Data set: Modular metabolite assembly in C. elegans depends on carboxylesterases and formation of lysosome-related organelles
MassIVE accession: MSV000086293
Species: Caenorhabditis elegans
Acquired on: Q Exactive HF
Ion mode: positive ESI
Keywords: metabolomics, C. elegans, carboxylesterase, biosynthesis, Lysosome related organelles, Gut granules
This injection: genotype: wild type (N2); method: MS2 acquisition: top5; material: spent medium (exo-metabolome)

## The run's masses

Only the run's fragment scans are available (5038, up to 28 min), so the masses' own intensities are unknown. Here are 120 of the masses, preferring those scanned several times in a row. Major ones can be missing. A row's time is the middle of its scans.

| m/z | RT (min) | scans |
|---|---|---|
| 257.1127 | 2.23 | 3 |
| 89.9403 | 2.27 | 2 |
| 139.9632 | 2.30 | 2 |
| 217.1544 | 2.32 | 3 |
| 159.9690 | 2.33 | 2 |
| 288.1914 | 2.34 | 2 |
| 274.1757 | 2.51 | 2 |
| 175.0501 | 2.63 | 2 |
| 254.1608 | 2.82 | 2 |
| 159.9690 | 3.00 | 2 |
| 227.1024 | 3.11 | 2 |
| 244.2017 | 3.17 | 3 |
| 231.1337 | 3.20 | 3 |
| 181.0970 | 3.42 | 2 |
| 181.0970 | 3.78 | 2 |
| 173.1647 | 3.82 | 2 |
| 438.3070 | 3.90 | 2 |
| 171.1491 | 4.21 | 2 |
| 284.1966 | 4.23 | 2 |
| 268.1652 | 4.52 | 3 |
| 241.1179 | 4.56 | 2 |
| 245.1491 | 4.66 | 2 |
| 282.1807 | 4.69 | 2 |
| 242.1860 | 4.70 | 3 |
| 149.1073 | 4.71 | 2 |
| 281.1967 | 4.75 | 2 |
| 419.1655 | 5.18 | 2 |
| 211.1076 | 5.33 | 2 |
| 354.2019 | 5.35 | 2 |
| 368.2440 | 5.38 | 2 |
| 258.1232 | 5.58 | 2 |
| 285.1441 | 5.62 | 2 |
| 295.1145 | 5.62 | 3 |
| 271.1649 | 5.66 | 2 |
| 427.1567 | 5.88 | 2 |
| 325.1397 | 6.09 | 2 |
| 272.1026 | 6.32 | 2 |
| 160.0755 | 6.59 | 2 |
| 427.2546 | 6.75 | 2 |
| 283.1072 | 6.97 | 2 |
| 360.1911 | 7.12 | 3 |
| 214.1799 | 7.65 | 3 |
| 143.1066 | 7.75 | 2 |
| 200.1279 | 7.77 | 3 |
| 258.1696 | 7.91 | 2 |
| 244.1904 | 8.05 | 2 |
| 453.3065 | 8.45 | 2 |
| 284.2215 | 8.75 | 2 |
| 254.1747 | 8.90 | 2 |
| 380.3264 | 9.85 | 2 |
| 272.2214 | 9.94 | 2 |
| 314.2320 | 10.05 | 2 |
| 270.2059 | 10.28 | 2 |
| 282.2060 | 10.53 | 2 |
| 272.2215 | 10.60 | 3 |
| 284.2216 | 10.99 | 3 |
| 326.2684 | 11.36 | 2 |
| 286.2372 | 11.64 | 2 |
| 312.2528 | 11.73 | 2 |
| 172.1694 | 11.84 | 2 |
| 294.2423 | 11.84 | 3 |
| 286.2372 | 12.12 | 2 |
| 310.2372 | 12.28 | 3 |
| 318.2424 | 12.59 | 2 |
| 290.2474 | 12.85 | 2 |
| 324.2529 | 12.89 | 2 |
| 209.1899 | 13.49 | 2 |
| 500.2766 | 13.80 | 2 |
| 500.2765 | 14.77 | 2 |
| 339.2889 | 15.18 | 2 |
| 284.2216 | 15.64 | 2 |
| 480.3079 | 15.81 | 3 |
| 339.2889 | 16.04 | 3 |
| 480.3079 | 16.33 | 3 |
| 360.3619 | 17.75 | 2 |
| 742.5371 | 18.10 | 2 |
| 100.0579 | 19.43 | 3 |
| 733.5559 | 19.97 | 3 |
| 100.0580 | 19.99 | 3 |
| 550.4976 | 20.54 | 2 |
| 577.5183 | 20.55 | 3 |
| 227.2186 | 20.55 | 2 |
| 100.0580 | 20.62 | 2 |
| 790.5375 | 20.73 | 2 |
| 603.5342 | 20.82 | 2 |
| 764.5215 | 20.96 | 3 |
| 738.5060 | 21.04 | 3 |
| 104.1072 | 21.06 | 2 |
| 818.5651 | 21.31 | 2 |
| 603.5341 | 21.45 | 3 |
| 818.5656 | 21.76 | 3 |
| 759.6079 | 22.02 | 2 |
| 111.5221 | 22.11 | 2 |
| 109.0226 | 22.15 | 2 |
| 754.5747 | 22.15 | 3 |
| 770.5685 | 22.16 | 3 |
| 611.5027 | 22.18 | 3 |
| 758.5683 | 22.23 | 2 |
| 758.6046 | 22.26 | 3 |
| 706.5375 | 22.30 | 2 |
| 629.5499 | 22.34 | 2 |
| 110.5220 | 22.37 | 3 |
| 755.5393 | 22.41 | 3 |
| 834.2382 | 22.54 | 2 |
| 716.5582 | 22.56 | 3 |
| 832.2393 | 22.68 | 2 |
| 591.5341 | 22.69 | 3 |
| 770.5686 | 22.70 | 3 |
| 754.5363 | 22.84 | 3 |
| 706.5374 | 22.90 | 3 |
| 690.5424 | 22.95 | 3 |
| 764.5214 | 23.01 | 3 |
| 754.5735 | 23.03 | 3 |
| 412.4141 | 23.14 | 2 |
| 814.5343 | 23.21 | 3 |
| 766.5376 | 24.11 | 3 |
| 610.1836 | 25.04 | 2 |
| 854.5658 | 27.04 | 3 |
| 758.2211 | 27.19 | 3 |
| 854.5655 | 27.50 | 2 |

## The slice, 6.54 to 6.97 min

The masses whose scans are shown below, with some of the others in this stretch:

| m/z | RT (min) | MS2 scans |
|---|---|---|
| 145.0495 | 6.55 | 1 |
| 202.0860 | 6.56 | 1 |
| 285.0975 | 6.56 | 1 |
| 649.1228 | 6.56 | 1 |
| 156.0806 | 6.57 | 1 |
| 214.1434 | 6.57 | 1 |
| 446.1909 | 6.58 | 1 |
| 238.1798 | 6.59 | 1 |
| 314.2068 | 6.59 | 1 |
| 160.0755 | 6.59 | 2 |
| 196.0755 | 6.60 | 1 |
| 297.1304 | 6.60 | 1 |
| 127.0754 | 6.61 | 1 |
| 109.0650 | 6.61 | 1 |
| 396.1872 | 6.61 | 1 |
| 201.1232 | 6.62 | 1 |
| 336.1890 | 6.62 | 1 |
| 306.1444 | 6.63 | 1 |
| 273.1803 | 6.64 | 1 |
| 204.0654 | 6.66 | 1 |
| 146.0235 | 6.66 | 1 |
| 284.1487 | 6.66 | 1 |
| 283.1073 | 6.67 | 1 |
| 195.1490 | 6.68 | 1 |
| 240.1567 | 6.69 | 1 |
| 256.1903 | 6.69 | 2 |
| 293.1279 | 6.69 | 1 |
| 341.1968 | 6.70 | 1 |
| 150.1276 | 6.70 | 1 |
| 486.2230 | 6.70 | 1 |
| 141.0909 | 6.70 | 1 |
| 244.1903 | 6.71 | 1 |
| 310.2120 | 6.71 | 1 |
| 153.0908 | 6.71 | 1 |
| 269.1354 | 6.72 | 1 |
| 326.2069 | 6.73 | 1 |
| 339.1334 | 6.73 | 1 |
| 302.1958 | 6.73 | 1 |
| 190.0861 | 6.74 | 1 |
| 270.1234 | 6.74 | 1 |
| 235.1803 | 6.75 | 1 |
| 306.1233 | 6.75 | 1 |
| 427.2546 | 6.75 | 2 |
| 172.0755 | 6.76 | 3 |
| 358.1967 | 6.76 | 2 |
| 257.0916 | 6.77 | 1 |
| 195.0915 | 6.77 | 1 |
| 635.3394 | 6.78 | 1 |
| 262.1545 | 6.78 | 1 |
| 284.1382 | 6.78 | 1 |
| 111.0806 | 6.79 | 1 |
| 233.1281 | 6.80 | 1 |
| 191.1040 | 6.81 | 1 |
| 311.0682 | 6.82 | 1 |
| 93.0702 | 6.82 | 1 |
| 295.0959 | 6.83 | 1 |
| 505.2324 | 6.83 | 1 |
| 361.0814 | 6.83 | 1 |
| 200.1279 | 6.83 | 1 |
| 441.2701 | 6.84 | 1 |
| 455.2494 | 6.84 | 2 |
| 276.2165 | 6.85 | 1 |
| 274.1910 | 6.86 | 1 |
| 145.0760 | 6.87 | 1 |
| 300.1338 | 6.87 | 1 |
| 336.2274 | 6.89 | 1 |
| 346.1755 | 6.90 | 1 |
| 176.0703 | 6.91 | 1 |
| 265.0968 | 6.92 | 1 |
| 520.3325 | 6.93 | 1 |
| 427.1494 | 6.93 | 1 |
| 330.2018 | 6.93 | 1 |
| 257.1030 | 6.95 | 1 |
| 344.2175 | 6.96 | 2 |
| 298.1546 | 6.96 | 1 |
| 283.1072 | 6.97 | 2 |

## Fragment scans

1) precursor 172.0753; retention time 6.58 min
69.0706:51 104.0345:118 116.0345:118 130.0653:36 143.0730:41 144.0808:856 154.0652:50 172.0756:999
Composition C11H10NO+; not identified further.
Peak assignments:
  172.0756: C11H10NO+ (precursor)
  154.0652: C11H8N+ (H2O lost)
  144.0808: C10H10N+ (CO lost)
  130.0653: C9H8N+ (C2H2O lost)

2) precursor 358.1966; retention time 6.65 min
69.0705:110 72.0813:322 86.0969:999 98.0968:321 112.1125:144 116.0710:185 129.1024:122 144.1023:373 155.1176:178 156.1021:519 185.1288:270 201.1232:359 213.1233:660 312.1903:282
Likely formula C16H27N3O6 ([M+H]+, ion C16H28N3O6+).
Peak assignments:
  213.1233: C10H17N2O3+ (C6H11NO3 lost)
  201.1232: C9H17N2O3+ (C7H11NO3 lost)
  185.1288: C9H17N2O2+ (C7H11NO4 lost)
  156.1021: C8H14NO2+
  155.1176: C8H15N2O+
  144.1023: C7H14NO2+
  129.1024: C6H13N2O+
  116.0710: C5H10NO2+
  112.1125: C7H14N+
  98.0968: C6H12N+
  86.0969: C5H12N+
  72.0813: C4H10N+
  69.0705: C5H9+

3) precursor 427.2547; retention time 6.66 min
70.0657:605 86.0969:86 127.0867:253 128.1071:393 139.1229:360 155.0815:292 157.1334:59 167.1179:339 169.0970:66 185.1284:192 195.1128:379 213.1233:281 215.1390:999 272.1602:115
Likely formula C20H34N4O6 ([M+H]+, ion C20H35N4O6+).
Candidates for C20H34N4O6 [M+H]+, with the chance of each:
  CC(=O)NC(CC(C)C)C(=O)NCC(=O)N1CCCC1C(=O)NC(C(=O)O)C(C)C (in silico), p=0.12
  not listed, p=0.88
Peak assignments:
  215.1390: C10H19N2O3+
  213.1233: C10H17N2O3+
  195.1128: C10H15N2O2+
  185.1284: C9H17N2O2+
  169.0970: C8H13N2O2+
  167.1179: C9H15N2O+
  157.1334: C8H17N2O+
  155.0815: C7H11N2O2+
  139.1229: C8H15N2+
  128.1071: C7H14NO+
  127.0867: C6H11N2O+
  86.0969: C5H12N+
  70.0657: C4H8N+

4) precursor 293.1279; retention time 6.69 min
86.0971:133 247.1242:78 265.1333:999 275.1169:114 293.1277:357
Tentative composition C18H17N2O2+.

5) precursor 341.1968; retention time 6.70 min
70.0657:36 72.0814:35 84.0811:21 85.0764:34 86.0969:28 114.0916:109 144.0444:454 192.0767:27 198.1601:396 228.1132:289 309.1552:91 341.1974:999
Tentative composition C19H25N4O2+.
Peak assignments:
  341.1974: C19H25N4O2+ (precursor)
  228.1132: C13H14N3O+ (C6H11NO lost)
  198.1601: C10H20N3O+ (C9H5NO lost)
  192.0767: C9H10N3O2+ (C10H15N lost)
  144.0444: C9H6NO+ (C10H19N3O lost)
  114.0916: C6H12NO+
  86.0969: C5H12N+
  85.0764: C4H9N2+
  84.0811: C5H10N+
  72.0814: C4H10N+
  70.0657: C4H8N+

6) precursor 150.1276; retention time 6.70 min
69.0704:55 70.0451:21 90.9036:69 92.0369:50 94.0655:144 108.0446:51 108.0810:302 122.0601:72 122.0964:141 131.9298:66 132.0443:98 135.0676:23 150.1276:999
Composition C10H16N+; not identified further.
Peak assignments:
  150.1276: C10H16N+ (precursor)
  122.0964: C8H12N+ (C2H4 lost)
  108.0810: C7H10N+ (C3H6 lost)
  94.0655: C6H8N+ (C4H8 lost)
  69.0704: C5H9+ (C5H7N lost)

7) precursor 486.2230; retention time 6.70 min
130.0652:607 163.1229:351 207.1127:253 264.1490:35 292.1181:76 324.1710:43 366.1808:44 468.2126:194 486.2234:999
Likely formula C25H31N3O7 ([M+H]+, ion C25H32N3O7+).
Peak assignments:
  486.2234: C25H32N3O7+ (precursor)
  324.1710: C19H22N3O2+ (C6H10O5 lost)
  292.1181: C15H18NO5+ (C10H14N2O2 lost)
  207.1127: C11H15N2O2+
  163.1229: C10H15N2+
  130.0652: C9H8N+

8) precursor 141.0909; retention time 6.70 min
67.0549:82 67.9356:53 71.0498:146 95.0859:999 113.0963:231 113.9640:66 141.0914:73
Composition C8H13O2+; not identified further.
Peak assignments:
  141.0914: C8H13O2+ (precursor)
  113.0963: C7H13O+ (CO lost)
  95.0859: C7H11+ (CH2O2 lost)
  71.0498: C4H7O+ (C4H6O lost)
  67.0549: C5H7+ (C3H6O2 lost)

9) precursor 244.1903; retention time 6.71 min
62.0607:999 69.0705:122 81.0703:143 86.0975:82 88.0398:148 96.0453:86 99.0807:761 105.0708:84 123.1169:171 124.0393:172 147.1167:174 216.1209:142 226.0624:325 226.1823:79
Likely formula C13H25NO3 ([M+H]+, ion C13H26NO3+).
Peak assignments:
  147.1167: C11H15+
  123.1169: C9H15+ (C4H11NO3 lost)
  105.0708: C8H9+
  99.0807: C6H11O+ (C7H15NO2 lost)
  96.0453: C5H6NO+
  88.0398: C3H6NO2+ (C10H20O lost)
  86.0975: C5H12N+ (C8H14O3 lost)
  81.0703: C6H9+ (C7H17NO3 lost)
  69.0705: C5H9+ (C8H17NO3 lost)
  62.0607: C2H8NO+ (C11H18O2 lost)

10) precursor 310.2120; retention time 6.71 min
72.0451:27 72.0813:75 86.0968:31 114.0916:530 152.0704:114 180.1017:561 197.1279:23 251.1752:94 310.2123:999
Composition C16H28N3O3+; not identified further.
Peak assignments:
  310.2123: C16H28N3O3+ (precursor)
  251.1752: C14H23N2O2+ (C2H5NO lost)
  180.1017: C10H14NO2+ (C6H14N2O lost)
  152.0704: C8H10NO2+ (C8H18N2O lost)
  114.0916: C6H12NO+ (C10H16N2O2 lost)
  86.0968: C5H12N+
  72.0813: C4H10N+
  72.0451: C3H6NO+

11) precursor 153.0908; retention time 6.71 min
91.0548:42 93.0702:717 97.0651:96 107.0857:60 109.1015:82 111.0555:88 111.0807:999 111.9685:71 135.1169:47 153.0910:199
Composition C9H13O2+; not identified further.
Peak assignments:
  153.0910: C9H13O2+ (precursor)
  111.0807: C7H11O+ (C2H2O lost)
  109.1015: C8H13+ (CO2 lost)
  107.0857: C8H11+ (CH2O2 lost)
  97.0651: C6H9O+ (C3H4O lost)
  93.0702: C7H9+ (C2H4O2 lost)
  91.0548: C7H7+ (C2H6O2 lost)

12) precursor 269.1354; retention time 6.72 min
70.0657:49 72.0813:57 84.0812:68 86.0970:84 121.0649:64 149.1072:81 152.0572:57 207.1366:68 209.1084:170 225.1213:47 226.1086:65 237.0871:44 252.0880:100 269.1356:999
Fragments with one fitting formula: 72.0813 C4H10N+, 70.0657 C4H8N+. Commonly read as 70.0657 (proline immonium), though other structures fit. No confident formula. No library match.

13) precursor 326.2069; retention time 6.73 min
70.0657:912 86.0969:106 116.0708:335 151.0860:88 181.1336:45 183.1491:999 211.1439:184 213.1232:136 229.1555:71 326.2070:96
Tentatively Ile-Pro-Pro, CCC(C)C(N)C(=O)N1CCCC1C(=O)N1CCCC1C(=O)O or a related isomer (C16H27N3O4, [M+H]+).
Peak assignments:
  326.2070: C16H28N3O4+ (precursor)
  229.1555: C11H21N2O3+ (C5H7NO lost)
  213.1232: C10H17N2O3+ (C6H11NO lost)
  211.1439: C11H19N2O2+ (C5H9NO2 lost)
  183.1491: C10H19N2O+ (C6H9NO3 lost)
  181.1336: C10H17N2O+ (C6H11NO3 lost)
  116.0708: C5H10NO2+
  86.0969: C5H12N+
  70.0657: C4H8N+

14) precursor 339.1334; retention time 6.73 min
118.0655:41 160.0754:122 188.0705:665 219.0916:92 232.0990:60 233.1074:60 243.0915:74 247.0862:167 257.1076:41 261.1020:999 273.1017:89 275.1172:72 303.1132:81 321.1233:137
Likely formula C19H18N2O4 ([M+H]+, ion C19H19N2O4+).

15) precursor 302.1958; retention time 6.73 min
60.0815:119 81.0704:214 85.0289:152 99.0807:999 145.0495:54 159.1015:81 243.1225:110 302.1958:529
Likely formula C15H27NO5 ([M+H]+, ion C15H28NO5+).
Candidates for C15H27NO5 [M+H]+, with the chance of each:
  CC1CCCC(CC(=O)OC(CC(=O)[O-])C[N+](C)(C)C)O1 (in silico), p=0.12
  CCC1CCC(CC(=O)OC(CC(=O)[O-])C[N+](C)(C)C)O1 (in silico), p=0.03
  not listed, p=0.85
Peak assignments:
  302.1958: C15H28NO5+ (precursor)
  243.1225: C12H19O5+ (C3H9N lost)
  159.1015: C8H15O3+ (C7H13NO2 lost)
  145.0495: C6H9O4+ (C9H19NO lost)
  99.0807: C6H11O+
  85.0289: C4H5O2+
  81.0704: C6H9+
  60.0815: C3H10N+

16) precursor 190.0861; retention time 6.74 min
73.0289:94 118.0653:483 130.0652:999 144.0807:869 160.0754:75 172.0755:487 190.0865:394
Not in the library, but it fragments like Indolelactic acid (O=C(O)C(O)Cc1c[nH]c2ccccc12) offset by -15.9949 = -O. Likely C11H11NO2, observed as [M+H]+. The link is tentative.
Peak assignments:
  190.0865: C11H12NO2+ (precursor)
  172.0755: C11H10NO+ (H2O lost)
  160.0754: C10H10NO+ (CH2O lost)
  144.0807: C10H10N+ (CH2O2 lost)
  130.0652: C9H8N+ (C2H4O2 lost)
  118.0653: C8H8N+ (C3H4O2 lost)

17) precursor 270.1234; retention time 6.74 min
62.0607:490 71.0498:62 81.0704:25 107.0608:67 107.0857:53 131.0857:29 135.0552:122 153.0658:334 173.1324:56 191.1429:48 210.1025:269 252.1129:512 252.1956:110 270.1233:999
Likely formula C15H15N3O2 ([M+H]+, ion C15H16N3O2+).
Peak assignments:
  270.1233: C15H16N3O2+ (precursor)
  210.1025: C13H12N3+ (C2H4O2 lost)
  153.0658: C7H9N2O2+ (C8H7N lost)
  135.0552: C7H7N2O+ (C8H9NO lost)
  131.0857: C10H11+ (C5H5N3O2 lost)
  107.0857: C8H11+ (C7H5N3O2 lost)
  107.0608: C6H7N2+ (C9H9NO2 lost)
  81.0704: C6H9+ (C9H7N3O2 lost)
  71.0498: C4H7O+ (C11H9N3O lost)
  62.0607: C2H8NO+

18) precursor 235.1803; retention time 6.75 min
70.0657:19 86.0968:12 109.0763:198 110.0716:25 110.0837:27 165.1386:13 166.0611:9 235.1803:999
Likely formula C14H22N2O ([M+H]+, ion C14H23N2O+).
Peak assignments:
  235.1803: C14H23N2O+ (precursor)
  165.1386: C10H17N2+ (C4H6O lost)
  109.0763: C6H9N2+ (C8H14O lost)
  86.0968: C5H12N+ (C9H11NO lost)
  70.0657: C4H8N+ (C10H15NO lost)

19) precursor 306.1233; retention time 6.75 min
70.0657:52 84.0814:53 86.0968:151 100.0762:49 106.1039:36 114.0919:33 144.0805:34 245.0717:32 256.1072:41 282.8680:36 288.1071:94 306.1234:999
Fragments with one fitting formula: 114.0919 C6H12NO+, 100.0762 C5H10NO+, 86.0968 C5H12N+, 84.0814 C5H10N+, 70.0657 C4H8N+. Commonly read as 86.0968 (leucine or isoleucine immonium), 84.0814 (lysine or pipecolate immonium), 70.0657 (proline immonium), though other structures fit. No confident formula. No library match.

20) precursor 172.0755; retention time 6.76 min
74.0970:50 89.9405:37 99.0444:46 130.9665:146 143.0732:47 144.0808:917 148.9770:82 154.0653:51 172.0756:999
Composition C11H10NO+; not identified further.
Peak assignments:
  172.0756: C11H10NO+ (precursor)
  154.0653: C11H8N+ (H2O lost)
  144.0808: C10H10N+ (CO lost)

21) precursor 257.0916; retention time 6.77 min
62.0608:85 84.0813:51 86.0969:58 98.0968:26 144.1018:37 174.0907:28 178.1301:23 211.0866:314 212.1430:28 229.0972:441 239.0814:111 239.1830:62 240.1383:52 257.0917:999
Likely formula C14H12N2O3 ([M+H]+, ion C14H13N2O3+).
Peak assignments:
  257.0917: C14H13N2O3+ (precursor)
  239.0814: C14H11N2O2+ (H2O lost)
  229.0972: C13H13N2O2+ (CO lost)
  211.0866: C13H11N2O+ (CH2O2 lost)

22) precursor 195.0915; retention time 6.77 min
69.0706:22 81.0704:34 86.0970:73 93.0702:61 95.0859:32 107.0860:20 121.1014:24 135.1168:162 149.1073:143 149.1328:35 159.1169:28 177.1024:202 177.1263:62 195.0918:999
Fragments with one fitting formula: 135.1168 C10H15+, 93.0702 C7H9+, 86.0970 C5H12N+, 69.0706 C5H9+. Commonly read as 86.0970 (leucine or isoleucine immonium), though other structures fit. No confident formula. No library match.

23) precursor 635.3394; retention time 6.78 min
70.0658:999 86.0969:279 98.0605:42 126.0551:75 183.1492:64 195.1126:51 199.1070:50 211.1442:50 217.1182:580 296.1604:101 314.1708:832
Tentative composition C30H47N6O9+.
Peak assignments:
  314.1708: C12H22N6O4+•
  217.1182: C9H17N2O4+
  211.1442: C11H19N2O2+
  195.1126: C10H15N2O2+
  183.1492: C10H19N2O+
  126.0551: C6H8NO2+
  98.0605: C5H8NO+
  86.0969: C5H12N+
  70.0658: C4H8N+

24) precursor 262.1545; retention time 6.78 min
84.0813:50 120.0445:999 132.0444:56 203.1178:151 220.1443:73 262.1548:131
Tentative composition C14H20N3O2+.
Peak assignments:
  262.1548: C14H20N3O2+ (precursor)
  220.1443: C12H18N3O+ (C2H2O lost)
  203.1178: C12H15N2O+ (C2H5NO lost)
  132.0444: C8H6NO+ (C6H14N2O lost)
  120.0445: C7H6NO+ (C7H14N2O lost)
  84.0813: C5H10N+ (C9H10N2O2 lost)

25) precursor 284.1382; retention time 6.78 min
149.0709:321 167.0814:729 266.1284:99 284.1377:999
Precursor loses H2O to 266.1284. Fragments with one fitting formula: 149.0709 C8H9N2O+. No confident formula. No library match.

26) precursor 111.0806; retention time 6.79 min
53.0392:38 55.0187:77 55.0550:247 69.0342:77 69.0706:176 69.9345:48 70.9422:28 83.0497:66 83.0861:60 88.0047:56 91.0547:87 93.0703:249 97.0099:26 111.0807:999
Composition C7H11O+; not identified further. May be an in-source fragment.
Peak assignments:
  111.0807: C7H11O+ (precursor)
  93.0703: C7H9+ (H2O lost)
  83.0861: C6H11+ (CO lost)
  83.0497: C5H7O+ (C2H4 lost)
  69.0706: C5H9+ (C2H2O lost)
  69.0342: C4H5O+ (C3H6 lost)
  55.0550: C4H7+ (C3H4O lost)
  55.0187: C3H3O+ (C4H8 lost)
  53.0392: C4H5+ (C3H6O lost)

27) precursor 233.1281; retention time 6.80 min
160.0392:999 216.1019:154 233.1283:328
Likely formula C13H16N2O2 ([M+H]+, ion C13H17N2O2+).
Candidates for C13H16N2O2 [M+H]+, with the chance of each:
  2-(5-aminopentyl)isoindole-1,3-dione, NCCCCCN1C(=O)c2ccccc2C1=O, p=0.60
  not listed, p=0.40
Peak assignments:
  233.1283: C13H17N2O2+ (precursor)
  216.1019: C13H14NO2+ (NH3 lost)
  160.0392: C9H6NO2+ (C4H11N lost)

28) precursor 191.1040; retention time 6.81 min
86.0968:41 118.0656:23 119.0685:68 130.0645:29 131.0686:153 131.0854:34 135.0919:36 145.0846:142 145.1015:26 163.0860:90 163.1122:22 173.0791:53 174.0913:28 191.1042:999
Fragments with one fitting formula: 135.0919 C8H11N2+, 118.0656 C8H8N+, 86.0968 C5H12N+. Commonly read as 86.0968 (leucine or isoleucine immonium), though other structures fit. No confident formula. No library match.

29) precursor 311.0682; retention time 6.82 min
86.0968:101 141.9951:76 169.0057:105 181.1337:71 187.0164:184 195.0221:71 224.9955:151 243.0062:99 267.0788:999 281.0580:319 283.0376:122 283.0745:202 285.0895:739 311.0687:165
Probably not a sample metabolite as such: iron adduct ion, FeC12H19N2O4+.

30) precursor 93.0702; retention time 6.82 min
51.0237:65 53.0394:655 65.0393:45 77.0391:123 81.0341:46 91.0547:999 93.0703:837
Composition C7H9+; not identified further.

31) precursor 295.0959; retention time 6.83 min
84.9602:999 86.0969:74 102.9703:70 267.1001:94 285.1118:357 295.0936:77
Probably not a sample metabolite as such: calcium adduct ion, CaC12H19N2O4+.

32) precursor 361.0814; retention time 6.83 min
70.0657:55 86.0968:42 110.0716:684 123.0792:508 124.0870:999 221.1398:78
Fragments with one fitting formula: 124.0870 C6H10N3+, 110.0716 C5H8N3+, 70.0657 C4H8N+. Commonly read as 110.0716 (histidine immonium), though other structures fit. Tentative formulas, best first: C12H17N4O7S+, score 0.21. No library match.

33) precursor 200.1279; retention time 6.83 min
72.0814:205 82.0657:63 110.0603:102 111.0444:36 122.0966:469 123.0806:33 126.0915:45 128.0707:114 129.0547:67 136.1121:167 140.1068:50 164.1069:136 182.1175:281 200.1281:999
Composition C10H18NO3+; not identified further.
Peak assignments:
  200.1281: C10H18NO3+ (precursor)
  182.1175: C10H16NO2+ (H2O lost)
  164.1069: C10H14NO+ (2 H2O lost)
  140.1068: C8H14NO+ (C2H4O2 lost)
  136.1121: C9H14N+ (CH2O2 + H2O lost)
  129.0547: C6H9O3+ (C4H9N lost)
  128.0707: C6H10NO2+ (C4H8O lost)
  126.0915: C7H12NO+ (C3H6O2 lost)
  123.0806: C8H11O+ (C2H7NO2 lost)
  122.0966: C8H12N+ (C2H6O3 lost)
  111.0444: C6H7O2+ (C4H11NO lost)
  110.0603: C6H8NO+ (C4H10O2 lost)
  82.0657: C5H8N+ (C5H10O3 lost)
  72.0814: C4H10N+ (C6H8O3 lost)

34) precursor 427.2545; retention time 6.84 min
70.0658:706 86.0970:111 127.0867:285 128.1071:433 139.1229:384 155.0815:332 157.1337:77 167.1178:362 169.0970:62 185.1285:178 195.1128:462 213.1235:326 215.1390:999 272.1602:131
Likely formula C20H34N4O6 ([M+H]+, ion C20H35N4O6+).
Candidates for C20H34N4O6 [M+H]+, with the chance of each:
  CC(=O)NC(CC(C)C)C(=O)NCC(=O)N1CCCC1C(=O)NC(C(=O)O)C(C)C (in silico), p=0.12
  not listed, p=0.88
Peak assignments:
  215.1390: C10H19N2O3+
  213.1235: C10H17N2O3+
  195.1128: C10H15N2O2+
  185.1285: C9H17N2O2+
  169.0970: C8H13N2O2+
  167.1178: C9H15N2O+
  157.1337: C8H17N2O+
  155.0815: C7H11N2O2+
  139.1229: C8H15N2+
  128.1071: C7H14NO+
  127.0867: C6H11N2O+
  86.0970: C5H12N+
  70.0658: C4H8N+

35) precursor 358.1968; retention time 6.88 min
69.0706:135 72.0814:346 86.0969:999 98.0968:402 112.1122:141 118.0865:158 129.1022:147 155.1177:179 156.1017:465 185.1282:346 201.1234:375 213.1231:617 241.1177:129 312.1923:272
Likely formula C16H27N3O6 ([M+H]+, ion C16H28N3O6+).
Peak assignments:
  312.1923: C15H26N3O4+ (CH2O2 lost)
  213.1231: C10H17N2O3+ (C6H11NO3 lost)
  201.1234: C9H17N2O3+ (C7H11NO3 lost)
  185.1282: C9H17N2O2+ (C7H11NO4 lost)
  156.1017: C8H14NO2+
  155.1177: C8H15N2O+
  129.1022: C6H13N2O+
  118.0865: C5H12NO2+
  112.1122: C7H14N+
  98.0968: C6H12N+
  86.0969: C5H12N+
  72.0814: C4H10N+
  69.0706: C5H9+

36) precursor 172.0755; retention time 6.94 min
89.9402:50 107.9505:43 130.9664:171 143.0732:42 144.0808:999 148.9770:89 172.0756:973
Composition C11H10NO+; not identified further.
Peak assignments:
  172.0756: C11H10NO+ (precursor)
  144.0808: C10H10N+ (CO lost)

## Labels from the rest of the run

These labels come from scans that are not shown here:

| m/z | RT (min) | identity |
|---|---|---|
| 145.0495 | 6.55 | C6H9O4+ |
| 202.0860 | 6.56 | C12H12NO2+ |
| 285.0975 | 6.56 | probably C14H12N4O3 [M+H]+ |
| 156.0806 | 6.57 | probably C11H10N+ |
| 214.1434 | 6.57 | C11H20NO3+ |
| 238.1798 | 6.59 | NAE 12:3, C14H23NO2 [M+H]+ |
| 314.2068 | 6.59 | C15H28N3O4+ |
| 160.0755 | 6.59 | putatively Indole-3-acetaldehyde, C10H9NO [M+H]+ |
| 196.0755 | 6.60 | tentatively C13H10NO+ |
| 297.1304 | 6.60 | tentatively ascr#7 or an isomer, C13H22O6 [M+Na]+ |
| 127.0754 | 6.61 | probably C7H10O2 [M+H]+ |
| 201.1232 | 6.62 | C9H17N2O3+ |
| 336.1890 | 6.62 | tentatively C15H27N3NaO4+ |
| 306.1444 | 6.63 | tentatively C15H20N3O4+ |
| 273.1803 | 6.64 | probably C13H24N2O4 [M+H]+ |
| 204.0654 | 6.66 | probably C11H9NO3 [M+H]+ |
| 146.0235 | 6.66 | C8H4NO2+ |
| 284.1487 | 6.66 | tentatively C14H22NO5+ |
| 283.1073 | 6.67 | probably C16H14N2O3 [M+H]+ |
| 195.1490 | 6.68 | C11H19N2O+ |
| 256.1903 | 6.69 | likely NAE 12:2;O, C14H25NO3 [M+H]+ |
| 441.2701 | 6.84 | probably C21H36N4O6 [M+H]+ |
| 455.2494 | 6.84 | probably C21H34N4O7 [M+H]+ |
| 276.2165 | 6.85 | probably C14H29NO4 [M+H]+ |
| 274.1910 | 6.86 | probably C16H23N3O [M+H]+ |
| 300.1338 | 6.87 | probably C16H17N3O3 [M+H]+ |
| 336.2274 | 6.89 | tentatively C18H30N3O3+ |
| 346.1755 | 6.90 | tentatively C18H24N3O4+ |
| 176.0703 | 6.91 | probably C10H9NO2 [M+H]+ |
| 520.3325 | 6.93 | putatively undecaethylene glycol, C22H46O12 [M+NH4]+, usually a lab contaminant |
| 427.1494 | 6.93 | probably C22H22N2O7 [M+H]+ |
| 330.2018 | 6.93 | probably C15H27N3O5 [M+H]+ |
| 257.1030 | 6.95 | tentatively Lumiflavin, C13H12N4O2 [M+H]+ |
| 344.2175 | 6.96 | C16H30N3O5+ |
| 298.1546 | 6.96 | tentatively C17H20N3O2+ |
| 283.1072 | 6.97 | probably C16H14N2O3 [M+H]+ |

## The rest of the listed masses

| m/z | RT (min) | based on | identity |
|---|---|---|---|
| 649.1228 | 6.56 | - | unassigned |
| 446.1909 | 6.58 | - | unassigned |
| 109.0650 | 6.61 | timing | probably [M+H-H2O]+ of the molecule that gives 127.0754 (C7H10O2) |
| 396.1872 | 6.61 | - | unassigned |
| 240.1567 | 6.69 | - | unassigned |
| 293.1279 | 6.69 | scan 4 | tentatively C18H17N2O2+ |
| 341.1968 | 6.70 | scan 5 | tentatively C19H25N4O2+ |
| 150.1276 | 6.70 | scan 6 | C10H16N+ |
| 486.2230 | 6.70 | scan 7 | probably C25H31N3O7 [M+H]+ |
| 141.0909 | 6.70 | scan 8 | C8H13O2+ |
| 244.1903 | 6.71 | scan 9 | probably C13H25NO3 [M+H]+ |
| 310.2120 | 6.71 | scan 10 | C16H28N3O3+ |
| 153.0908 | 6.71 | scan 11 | C9H13O2+ |
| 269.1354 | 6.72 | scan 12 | unassigned |
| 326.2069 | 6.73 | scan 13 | tentatively Ile-Pro-Pro or an isomer, C16H27N3O4 [M+H]+ |
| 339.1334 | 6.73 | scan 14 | probably C19H18N2O4 [M+H]+ |
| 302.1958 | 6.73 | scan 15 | probably C15H27NO5 [M+H]+ |
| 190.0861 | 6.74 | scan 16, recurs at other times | probably C11H11NO2 [M+H]+ (perhaps background, or a peak's tail) |
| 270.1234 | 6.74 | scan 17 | probably C15H15N3O2 [M+H]+ |
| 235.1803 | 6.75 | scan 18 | probably C14H22N2O [M+H]+ |
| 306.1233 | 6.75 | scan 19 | unassigned |
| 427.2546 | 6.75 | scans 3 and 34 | probably C20H34N4O6 [M+H]+ |
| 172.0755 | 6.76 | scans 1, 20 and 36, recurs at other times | C11H10NO+ (perhaps background, or a peak's tail) |
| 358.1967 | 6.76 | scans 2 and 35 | probably C16H27N3O6 [M+H]+ |
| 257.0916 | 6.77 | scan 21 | probably C14H12N2O3 [M+H]+ |
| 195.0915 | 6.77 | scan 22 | unassigned |
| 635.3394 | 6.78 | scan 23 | tentatively C30H47N6O9+ |
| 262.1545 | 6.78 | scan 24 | tentatively C14H20N3O2+ |
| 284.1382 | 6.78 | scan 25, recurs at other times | unassigned (perhaps background, or a peak's tail) |
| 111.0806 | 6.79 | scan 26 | C7H11O+ |
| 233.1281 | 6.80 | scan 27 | probably C13H16N2O2 [M+H]+ |
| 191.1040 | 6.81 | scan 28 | unassigned |
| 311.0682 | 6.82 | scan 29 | probably an iron adduct ion |
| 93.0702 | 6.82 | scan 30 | probably C7H9+ |
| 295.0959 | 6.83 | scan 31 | probably a calcium adduct ion |
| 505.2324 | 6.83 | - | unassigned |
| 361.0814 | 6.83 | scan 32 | unassigned |
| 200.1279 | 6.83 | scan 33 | C10H18NO3+ |
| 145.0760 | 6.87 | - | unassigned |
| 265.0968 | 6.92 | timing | probably [M+H-H2O]+ of the molecule that gives 283.1072 (C16H14N2O3) |

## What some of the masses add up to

- At 6.61 min, 2 masses probably come from one molecule, C7H10O2: 127.0754 [M+H]+ and 109.0650 [M+H-H2O]+.
- At 6.97 min, 2 masses probably come from one molecule, C16H14N2O3: 283.1072 [M+H]+ and 265.0968 [M+H-H2O]+.